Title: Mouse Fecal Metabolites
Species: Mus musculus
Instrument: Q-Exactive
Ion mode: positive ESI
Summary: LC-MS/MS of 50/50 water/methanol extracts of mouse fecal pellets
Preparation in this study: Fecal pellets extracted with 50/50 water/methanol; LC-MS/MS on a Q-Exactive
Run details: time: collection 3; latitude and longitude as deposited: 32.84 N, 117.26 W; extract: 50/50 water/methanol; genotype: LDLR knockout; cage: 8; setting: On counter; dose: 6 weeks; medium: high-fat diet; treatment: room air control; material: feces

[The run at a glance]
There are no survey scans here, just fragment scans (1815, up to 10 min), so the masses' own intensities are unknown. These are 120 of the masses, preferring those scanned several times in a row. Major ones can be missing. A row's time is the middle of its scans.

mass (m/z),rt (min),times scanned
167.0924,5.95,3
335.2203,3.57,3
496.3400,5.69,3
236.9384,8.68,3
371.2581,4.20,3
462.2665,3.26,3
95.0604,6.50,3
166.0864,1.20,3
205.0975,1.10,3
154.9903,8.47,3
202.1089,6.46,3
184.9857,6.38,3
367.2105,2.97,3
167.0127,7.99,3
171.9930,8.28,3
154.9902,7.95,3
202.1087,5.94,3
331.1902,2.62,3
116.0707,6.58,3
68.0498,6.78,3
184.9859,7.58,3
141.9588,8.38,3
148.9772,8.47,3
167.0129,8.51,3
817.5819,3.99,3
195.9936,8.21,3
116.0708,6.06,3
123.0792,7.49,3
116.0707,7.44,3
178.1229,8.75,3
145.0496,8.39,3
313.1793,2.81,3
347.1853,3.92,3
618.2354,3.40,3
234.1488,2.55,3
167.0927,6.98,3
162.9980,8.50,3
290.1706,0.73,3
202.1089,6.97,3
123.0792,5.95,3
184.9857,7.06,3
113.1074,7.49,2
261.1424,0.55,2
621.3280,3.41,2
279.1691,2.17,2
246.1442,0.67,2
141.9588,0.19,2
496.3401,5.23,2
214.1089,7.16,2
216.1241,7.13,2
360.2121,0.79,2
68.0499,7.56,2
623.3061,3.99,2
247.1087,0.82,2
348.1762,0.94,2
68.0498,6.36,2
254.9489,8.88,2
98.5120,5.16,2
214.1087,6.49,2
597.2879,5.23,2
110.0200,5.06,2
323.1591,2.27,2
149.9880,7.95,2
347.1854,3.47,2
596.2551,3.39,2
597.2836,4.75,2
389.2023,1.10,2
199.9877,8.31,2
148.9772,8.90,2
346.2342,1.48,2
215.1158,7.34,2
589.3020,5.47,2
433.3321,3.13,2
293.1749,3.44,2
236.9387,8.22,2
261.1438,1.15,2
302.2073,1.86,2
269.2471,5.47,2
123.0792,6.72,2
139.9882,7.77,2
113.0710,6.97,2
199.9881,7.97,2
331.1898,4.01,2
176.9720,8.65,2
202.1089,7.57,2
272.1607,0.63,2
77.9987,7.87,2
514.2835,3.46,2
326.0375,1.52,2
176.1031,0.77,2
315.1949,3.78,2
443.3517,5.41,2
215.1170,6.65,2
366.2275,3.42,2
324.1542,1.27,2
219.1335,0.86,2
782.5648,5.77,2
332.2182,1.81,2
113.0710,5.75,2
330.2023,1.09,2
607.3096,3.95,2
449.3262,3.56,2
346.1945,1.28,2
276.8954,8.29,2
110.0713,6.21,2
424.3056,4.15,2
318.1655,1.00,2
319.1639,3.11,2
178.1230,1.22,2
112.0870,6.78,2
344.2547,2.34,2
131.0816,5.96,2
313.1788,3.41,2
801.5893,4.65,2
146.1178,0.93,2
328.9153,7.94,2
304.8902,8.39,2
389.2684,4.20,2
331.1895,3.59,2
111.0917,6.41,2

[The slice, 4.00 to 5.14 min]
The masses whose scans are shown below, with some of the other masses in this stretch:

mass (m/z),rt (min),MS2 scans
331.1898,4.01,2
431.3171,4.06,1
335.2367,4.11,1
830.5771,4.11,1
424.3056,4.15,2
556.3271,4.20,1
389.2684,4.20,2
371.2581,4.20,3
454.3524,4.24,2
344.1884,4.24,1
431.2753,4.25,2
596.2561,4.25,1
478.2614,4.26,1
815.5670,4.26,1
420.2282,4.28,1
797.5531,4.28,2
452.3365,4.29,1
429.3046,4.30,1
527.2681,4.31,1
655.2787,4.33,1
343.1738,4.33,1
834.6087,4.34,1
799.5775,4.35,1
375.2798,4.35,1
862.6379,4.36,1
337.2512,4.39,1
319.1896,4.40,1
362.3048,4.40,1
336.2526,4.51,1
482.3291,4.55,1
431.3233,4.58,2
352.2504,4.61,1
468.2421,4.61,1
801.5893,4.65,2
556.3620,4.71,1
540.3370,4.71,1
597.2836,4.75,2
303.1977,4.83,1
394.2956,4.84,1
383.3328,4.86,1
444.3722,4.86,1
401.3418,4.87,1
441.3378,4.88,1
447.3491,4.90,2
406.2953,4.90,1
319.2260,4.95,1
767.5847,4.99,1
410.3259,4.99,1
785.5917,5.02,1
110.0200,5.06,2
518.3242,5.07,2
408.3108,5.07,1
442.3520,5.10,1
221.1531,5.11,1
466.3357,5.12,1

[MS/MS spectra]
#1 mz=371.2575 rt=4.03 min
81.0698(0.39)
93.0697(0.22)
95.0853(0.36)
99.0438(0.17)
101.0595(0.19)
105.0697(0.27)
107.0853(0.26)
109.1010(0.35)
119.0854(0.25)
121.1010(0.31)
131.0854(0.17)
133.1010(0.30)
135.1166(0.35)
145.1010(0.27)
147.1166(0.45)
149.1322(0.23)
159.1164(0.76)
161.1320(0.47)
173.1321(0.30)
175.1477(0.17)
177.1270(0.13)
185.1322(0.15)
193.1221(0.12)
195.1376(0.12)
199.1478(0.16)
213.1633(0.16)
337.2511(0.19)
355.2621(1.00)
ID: Assigned product ions: 161.1320 C12H17+, 159.1164 C12H15+, 147.1166 C11H15+, 81.0698 C6H9+. The ion is C24H35O3+. Likely class: Steroids and steroid derivatives.
Ranked candidates for C24H38O5 [M+H-2H2O]+: CC(CCC(=O)O)C1CCC2C3C(O)C(=O)C4CC(O)CCC4(C)C3CCC12C: 10%; other: 90%

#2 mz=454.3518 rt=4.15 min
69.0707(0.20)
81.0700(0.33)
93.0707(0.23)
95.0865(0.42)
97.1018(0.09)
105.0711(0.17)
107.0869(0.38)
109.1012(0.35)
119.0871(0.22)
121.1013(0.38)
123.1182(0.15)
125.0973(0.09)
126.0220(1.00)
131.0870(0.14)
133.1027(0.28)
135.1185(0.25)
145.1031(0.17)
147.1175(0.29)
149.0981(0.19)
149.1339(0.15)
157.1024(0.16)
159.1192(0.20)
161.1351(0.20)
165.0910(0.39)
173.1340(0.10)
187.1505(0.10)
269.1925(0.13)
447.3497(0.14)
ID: The ion is C26H48NO5+. A better scan would help confirm this.

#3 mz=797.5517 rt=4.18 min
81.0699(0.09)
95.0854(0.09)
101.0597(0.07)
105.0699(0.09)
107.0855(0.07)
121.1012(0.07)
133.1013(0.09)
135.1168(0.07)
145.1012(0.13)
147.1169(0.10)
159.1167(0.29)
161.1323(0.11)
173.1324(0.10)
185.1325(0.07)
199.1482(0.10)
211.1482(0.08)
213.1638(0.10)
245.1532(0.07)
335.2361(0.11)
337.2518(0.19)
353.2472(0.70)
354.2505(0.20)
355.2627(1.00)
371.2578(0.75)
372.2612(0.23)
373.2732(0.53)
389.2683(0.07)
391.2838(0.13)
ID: Small ions: 173.1324 C13H17+, 161.1323 C12H17+, 159.1167 C12H15+, 147.1169 C11H15+, 145.1012 C11H13+. Formula: undetermined. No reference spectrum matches.

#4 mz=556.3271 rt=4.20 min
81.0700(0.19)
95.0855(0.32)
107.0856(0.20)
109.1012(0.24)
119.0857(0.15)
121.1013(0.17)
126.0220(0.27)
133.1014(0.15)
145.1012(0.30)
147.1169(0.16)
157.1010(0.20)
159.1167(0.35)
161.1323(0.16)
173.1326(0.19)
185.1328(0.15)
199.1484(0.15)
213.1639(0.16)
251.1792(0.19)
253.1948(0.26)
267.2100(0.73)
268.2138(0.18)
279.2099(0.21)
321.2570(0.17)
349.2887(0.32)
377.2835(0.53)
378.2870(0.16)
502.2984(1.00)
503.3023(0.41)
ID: Mass differences fit 3 H2O to 502.2984. Tentative composition C29H50NO7S+.

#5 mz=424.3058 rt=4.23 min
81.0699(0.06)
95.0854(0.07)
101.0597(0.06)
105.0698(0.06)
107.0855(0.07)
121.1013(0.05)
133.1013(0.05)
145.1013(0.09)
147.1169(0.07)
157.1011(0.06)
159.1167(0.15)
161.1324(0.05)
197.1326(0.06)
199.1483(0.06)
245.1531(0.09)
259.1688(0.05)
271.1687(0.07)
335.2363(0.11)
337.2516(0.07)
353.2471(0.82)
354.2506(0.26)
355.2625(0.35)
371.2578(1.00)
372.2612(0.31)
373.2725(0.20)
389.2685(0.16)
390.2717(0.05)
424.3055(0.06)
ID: Mass differences fit H2O + NH3 to 389.2685. Fragments: 371.2578 C24H35O3+, 353.2471 C24H33O2+. [M+NH4]+ of C24H38O5; probably 3-Dehydrocholic acid, CC(CCC(=O)O)C1CCC2C3C(O)CC4CC(=O)CCC4(C)C3CC(O)C12C or a near isomer. Likely class: Steroids and steroid derivatives.
Ranked candidates for C24H38O5 [M+NH4]+: 3-Dehydrocholic acid, CC(CCC(=O)O)C1CCC2C3C(O)CC4CC(=O)CCC4(C)C3CC(O)C12C: 38%; other: 62%

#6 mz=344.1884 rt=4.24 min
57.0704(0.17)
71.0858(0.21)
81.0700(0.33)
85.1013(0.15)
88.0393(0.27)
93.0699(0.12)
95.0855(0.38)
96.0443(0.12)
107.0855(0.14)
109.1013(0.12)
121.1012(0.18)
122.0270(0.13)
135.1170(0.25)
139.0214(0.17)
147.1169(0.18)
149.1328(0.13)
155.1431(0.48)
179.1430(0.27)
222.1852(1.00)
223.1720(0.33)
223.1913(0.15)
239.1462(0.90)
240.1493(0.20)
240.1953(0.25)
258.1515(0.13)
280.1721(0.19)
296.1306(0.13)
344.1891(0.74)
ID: Mass differences fit CH2O2 + H2O to 280.1721. Assigned ions: 239.1462 C14H23OS+, 222.1852 C14H24NO+, 155.1431 C10H19O+, 95.0855 C7H11+. C17H30NO4S+; most likely C17H29NO4S as [M+H]+. No structure assigned.

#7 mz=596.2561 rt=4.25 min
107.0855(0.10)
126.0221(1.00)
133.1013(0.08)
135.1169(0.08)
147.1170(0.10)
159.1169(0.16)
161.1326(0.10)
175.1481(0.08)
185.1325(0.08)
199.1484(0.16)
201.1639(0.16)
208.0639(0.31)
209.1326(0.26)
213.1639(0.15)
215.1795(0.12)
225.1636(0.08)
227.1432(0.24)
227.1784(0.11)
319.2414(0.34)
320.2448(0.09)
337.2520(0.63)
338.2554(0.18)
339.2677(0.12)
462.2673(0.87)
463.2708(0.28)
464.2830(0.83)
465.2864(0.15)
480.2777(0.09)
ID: Tentatively 3-Sulfocholyltaurine, CC(CCC(=O)NCCS(=O)(=O)O)C1CCC2C3C(O)CC4CC(OS(=O)(=O)O)CCC4(C)C3CC(O)C12C or a related isomer (C26H45NO10S2, [M+H]+). Likely class: Steroids and steroid derivatives.
Ranked candidates for C26H45NO10S2 [M+H]+: 3-Sulfocholyltaurine, CC(CCC(=O)NCCS(=O)(=O)O)C1CCC2C3C(O)CC4CC(OS(=O)(=O)O)CCC4(C)C3CC(O)C12C: 18%; CC(CCC(=O)NCCS(=O)(=O)O)C1CCC2C3C(OS(=O)(=O)O)CC4CC(O)CCC4(C)C3CC(O)C12C: 9%; CC(CCC(=O)NCCS(=O)(=O)O)C1CCC2C3C(OS(=O)(=O)O)C(O)C4CC(O)CCC4(C)C3CCC12C: 5%; other: 68%

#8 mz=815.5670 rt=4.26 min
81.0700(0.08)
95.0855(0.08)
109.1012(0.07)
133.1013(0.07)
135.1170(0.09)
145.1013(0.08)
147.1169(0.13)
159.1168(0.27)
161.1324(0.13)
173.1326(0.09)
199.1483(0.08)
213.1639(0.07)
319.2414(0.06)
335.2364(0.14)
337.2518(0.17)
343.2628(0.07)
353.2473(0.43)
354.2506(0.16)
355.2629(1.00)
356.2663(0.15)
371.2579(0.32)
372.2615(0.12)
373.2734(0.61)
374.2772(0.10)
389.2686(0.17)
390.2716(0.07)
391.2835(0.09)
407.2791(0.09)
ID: Small ions: 173.1326 C13H17+, 161.1324 C12H17+, 159.1168 C12H15+, 147.1169 C11H15+, 135.1170 C10H15+. Formula: undetermined. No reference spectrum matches.

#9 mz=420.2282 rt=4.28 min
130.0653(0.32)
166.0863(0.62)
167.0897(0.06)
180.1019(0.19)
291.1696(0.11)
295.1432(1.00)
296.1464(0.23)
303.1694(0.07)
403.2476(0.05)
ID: Assigned product ions: 295.1432 C18H19N2O2+, 166.0863 C9H12NO2+. Tentative composition C25H30N3O3+.

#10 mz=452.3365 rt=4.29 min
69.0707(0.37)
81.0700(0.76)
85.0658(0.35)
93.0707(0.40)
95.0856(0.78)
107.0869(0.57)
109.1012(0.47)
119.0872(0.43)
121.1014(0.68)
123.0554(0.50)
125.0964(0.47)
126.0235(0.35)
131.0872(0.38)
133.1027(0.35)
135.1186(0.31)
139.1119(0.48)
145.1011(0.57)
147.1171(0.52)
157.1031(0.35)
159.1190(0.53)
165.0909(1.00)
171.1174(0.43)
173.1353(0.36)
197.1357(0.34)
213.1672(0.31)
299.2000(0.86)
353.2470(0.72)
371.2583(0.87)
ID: Tentative composition C26H46NO5+.

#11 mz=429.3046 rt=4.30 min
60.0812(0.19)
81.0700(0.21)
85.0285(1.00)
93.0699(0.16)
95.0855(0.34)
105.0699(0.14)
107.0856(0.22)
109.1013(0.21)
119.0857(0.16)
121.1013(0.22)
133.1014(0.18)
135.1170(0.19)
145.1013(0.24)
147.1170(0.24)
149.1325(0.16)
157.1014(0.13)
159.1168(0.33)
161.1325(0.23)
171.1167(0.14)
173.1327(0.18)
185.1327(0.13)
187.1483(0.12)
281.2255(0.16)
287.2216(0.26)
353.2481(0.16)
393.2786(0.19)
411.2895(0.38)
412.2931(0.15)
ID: Tentative composition C21H41N4O5+. This spectrum alone may not be enough to confirm it.

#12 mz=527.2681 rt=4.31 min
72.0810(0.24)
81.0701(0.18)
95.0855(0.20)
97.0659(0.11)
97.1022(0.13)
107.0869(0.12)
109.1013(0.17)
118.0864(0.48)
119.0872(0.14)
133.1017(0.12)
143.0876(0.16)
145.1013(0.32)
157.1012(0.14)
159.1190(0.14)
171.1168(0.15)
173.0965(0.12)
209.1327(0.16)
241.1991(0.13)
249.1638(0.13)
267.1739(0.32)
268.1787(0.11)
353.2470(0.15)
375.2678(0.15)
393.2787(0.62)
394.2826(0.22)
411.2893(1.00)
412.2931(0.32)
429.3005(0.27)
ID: Tentative composition C27H43O8S+. A better scan would help confirm this.

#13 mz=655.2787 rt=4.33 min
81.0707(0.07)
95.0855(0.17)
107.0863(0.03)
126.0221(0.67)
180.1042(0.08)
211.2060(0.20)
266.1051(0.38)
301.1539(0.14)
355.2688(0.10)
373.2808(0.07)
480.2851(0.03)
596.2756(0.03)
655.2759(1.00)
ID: Small ions: 95.0855 C7H11+, 81.0707 C6H9+. Formula: undetermined. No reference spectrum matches.

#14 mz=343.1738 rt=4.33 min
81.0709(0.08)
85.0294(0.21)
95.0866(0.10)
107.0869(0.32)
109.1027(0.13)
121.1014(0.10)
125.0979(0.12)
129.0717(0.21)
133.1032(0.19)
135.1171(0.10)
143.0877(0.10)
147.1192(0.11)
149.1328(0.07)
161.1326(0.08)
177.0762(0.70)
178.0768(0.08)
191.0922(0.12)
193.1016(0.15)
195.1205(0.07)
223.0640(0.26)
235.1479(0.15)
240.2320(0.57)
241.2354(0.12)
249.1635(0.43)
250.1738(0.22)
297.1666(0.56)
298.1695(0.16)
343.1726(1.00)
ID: Small ions: 135.1171 C10H15+, 121.1014 C9H13+, 95.0866 C7H11+, 85.0294 C4H5O2+, 81.0709 C6H9+. Formula: undetermined. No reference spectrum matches.

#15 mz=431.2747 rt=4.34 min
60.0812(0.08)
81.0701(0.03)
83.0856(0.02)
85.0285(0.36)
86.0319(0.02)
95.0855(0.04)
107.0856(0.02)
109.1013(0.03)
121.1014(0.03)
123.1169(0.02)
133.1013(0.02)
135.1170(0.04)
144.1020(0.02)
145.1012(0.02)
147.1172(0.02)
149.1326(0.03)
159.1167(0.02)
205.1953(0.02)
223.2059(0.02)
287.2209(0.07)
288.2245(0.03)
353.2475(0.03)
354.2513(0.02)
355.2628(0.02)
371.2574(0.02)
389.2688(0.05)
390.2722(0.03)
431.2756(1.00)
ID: Tentatively cholic acid, CC(CCC(=O)O)C1CCC2C3C(O)CC4CC(O)CCC4(C)C3CC(O)C12C or a related isomer (C24H40O5, [M+Na]+). Likely class: Steroids and steroid derivatives. A better scan would help confirm this.

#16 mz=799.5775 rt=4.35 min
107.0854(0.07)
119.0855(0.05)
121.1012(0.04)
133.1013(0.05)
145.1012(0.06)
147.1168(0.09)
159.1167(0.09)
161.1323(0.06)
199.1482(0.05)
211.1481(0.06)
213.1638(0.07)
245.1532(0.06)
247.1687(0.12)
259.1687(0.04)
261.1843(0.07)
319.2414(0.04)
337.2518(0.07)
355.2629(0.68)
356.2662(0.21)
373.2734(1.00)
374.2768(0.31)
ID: Tentative composition C48H79O9+. This ion alone may not settle the call.

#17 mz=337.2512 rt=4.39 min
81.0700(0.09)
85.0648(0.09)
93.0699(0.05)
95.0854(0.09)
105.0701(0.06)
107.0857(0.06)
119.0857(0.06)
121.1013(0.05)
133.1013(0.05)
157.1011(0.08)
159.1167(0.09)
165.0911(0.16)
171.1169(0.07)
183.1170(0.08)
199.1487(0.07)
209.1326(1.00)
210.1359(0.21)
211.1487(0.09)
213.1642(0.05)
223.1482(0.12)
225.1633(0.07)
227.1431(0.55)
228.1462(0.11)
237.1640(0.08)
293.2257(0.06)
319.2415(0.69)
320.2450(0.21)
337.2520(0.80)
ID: Mass differences fit H2O to 319.2415. Tentative composition C24H33O+.

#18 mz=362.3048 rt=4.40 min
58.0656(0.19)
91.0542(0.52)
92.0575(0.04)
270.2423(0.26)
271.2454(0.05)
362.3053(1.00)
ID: [M]+ of C23H40NO2; probably C[N+](C)(CCCCCCCCCCCCCC(=O)O)Cc1ccccc1 or a near isomer. Likely class: Benzene and substituted derivatives.

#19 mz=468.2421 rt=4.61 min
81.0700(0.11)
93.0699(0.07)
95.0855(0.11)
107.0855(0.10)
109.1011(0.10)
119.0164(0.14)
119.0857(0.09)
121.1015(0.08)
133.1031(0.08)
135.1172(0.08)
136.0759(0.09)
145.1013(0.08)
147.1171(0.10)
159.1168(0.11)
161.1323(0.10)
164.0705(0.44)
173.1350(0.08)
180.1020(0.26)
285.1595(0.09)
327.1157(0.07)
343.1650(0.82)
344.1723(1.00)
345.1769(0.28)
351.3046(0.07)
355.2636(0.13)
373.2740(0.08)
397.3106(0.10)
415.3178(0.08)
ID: Small ions: 159.1168 C12H15+, 109.1011 C8H13+, 107.0855 C8H11+, 95.0855 C7H11+, 81.0700 C6H9+. Formula: undetermined. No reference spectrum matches.

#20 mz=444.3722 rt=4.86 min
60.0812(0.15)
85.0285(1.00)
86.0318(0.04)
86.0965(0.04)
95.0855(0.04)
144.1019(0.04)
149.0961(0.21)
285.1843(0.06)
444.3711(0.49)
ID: Small ions: 85.0285 C4H5O2+, 60.0812 C3H10N+. Formula: undetermined. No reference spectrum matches.

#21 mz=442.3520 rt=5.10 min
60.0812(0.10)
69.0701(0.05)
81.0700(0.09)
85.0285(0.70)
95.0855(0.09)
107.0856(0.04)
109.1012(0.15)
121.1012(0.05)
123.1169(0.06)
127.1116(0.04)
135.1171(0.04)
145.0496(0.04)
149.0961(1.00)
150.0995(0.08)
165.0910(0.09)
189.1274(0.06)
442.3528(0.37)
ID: Lipid: CAR 18:1;O (C25H47NO5, [M+H]+). The places of the oxygens and of any double bond are not determined.

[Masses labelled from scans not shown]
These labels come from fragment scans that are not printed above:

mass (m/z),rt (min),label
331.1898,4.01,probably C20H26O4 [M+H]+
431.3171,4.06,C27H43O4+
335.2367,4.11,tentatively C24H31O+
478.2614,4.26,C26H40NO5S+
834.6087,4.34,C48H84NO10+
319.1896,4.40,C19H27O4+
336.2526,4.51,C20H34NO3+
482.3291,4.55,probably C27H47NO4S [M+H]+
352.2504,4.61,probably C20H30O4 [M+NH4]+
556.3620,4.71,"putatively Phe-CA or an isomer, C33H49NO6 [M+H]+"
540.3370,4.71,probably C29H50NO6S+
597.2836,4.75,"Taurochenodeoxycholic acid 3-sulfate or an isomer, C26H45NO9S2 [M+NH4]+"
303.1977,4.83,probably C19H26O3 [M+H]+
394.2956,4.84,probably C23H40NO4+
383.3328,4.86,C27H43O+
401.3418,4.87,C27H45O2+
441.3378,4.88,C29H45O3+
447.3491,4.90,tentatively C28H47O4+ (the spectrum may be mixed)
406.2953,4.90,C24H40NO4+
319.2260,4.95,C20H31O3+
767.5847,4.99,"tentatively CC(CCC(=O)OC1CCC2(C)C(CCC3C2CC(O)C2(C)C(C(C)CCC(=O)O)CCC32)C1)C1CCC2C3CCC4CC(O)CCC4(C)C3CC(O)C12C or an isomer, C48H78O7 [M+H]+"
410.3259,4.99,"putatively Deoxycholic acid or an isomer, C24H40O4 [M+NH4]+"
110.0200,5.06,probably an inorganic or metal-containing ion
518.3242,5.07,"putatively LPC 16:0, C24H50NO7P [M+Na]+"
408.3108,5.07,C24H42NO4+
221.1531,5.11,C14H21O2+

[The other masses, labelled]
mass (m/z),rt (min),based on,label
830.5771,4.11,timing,probably [2M+NH4]+ of the molecule that gives 424.3056 (likely 3-Dehydrocholic acid or an isomer)
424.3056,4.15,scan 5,"likely 3-Dehydrocholic acid or an isomer, C24H38O5 [M+NH4]+"
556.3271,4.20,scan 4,tentatively C29H50NO7S+
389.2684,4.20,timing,probably [M+H-H2O]+ of the molecule that gives 424.3056 (likely 3-Dehydrocholic acid or an isomer)
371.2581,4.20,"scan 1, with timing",probably [M+H-2H2O]+ of the molecule that gives 424.3056 (likely 3-Dehydrocholic acid or an isomer)
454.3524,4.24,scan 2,probably C26H48NO5+
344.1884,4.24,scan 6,probably C17H29NO4S [M+H]+
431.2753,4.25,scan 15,"tentatively cholic acid or an isomer, C24H40O5 [M+Na]+"
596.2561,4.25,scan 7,"tentatively 3-Sulfocholyltaurine or an isomer, C26H45NO10S2 [M+H]+"
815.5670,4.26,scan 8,unknown
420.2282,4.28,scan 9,tentatively C25H30N3O3+
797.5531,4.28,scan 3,unknown
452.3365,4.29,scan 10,tentatively C26H46NO5+
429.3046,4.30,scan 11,tentatively C21H41N4O5+
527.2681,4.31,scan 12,tentatively C27H43O8S+
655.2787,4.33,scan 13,unknown
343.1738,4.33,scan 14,unknown
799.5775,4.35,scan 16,tentatively C48H79O9+
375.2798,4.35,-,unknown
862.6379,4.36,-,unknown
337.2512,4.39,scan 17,tentatively C24H33O+
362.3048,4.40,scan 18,"likely C[N+](C)(CCCCCCCCCCCCCC(=O)O)Cc1ccccc1 or an isomer, C23H40NO2 [M]+"
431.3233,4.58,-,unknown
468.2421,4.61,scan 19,unknown
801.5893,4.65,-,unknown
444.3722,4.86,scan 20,unknown
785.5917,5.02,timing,probably [2M+H]+ of the molecule that gives 410.3259 (putatively Deoxycholic acid or an isomer)
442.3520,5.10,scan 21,"CAR 18:1;O, C25H47NO5 [M+H]+"
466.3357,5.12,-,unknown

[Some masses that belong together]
- At 4.15 min, 4 masses probably come from one molecule, likely 3-Dehydrocholic acid or an isomer (C24H38O5): 424.3056 [M+NH4]+, 389.2684 [M+H-H2O]+, 371.2581 [M+H-2H2O]+ and 830.5771 [2M+NH4]+.
- At 4.99 min, 2 masses probably come from one molecule, putatively Deoxycholic acid or an isomer (C24H40O4): 410.3259 [M+NH4]+ and 785.5917 [2M+H]+.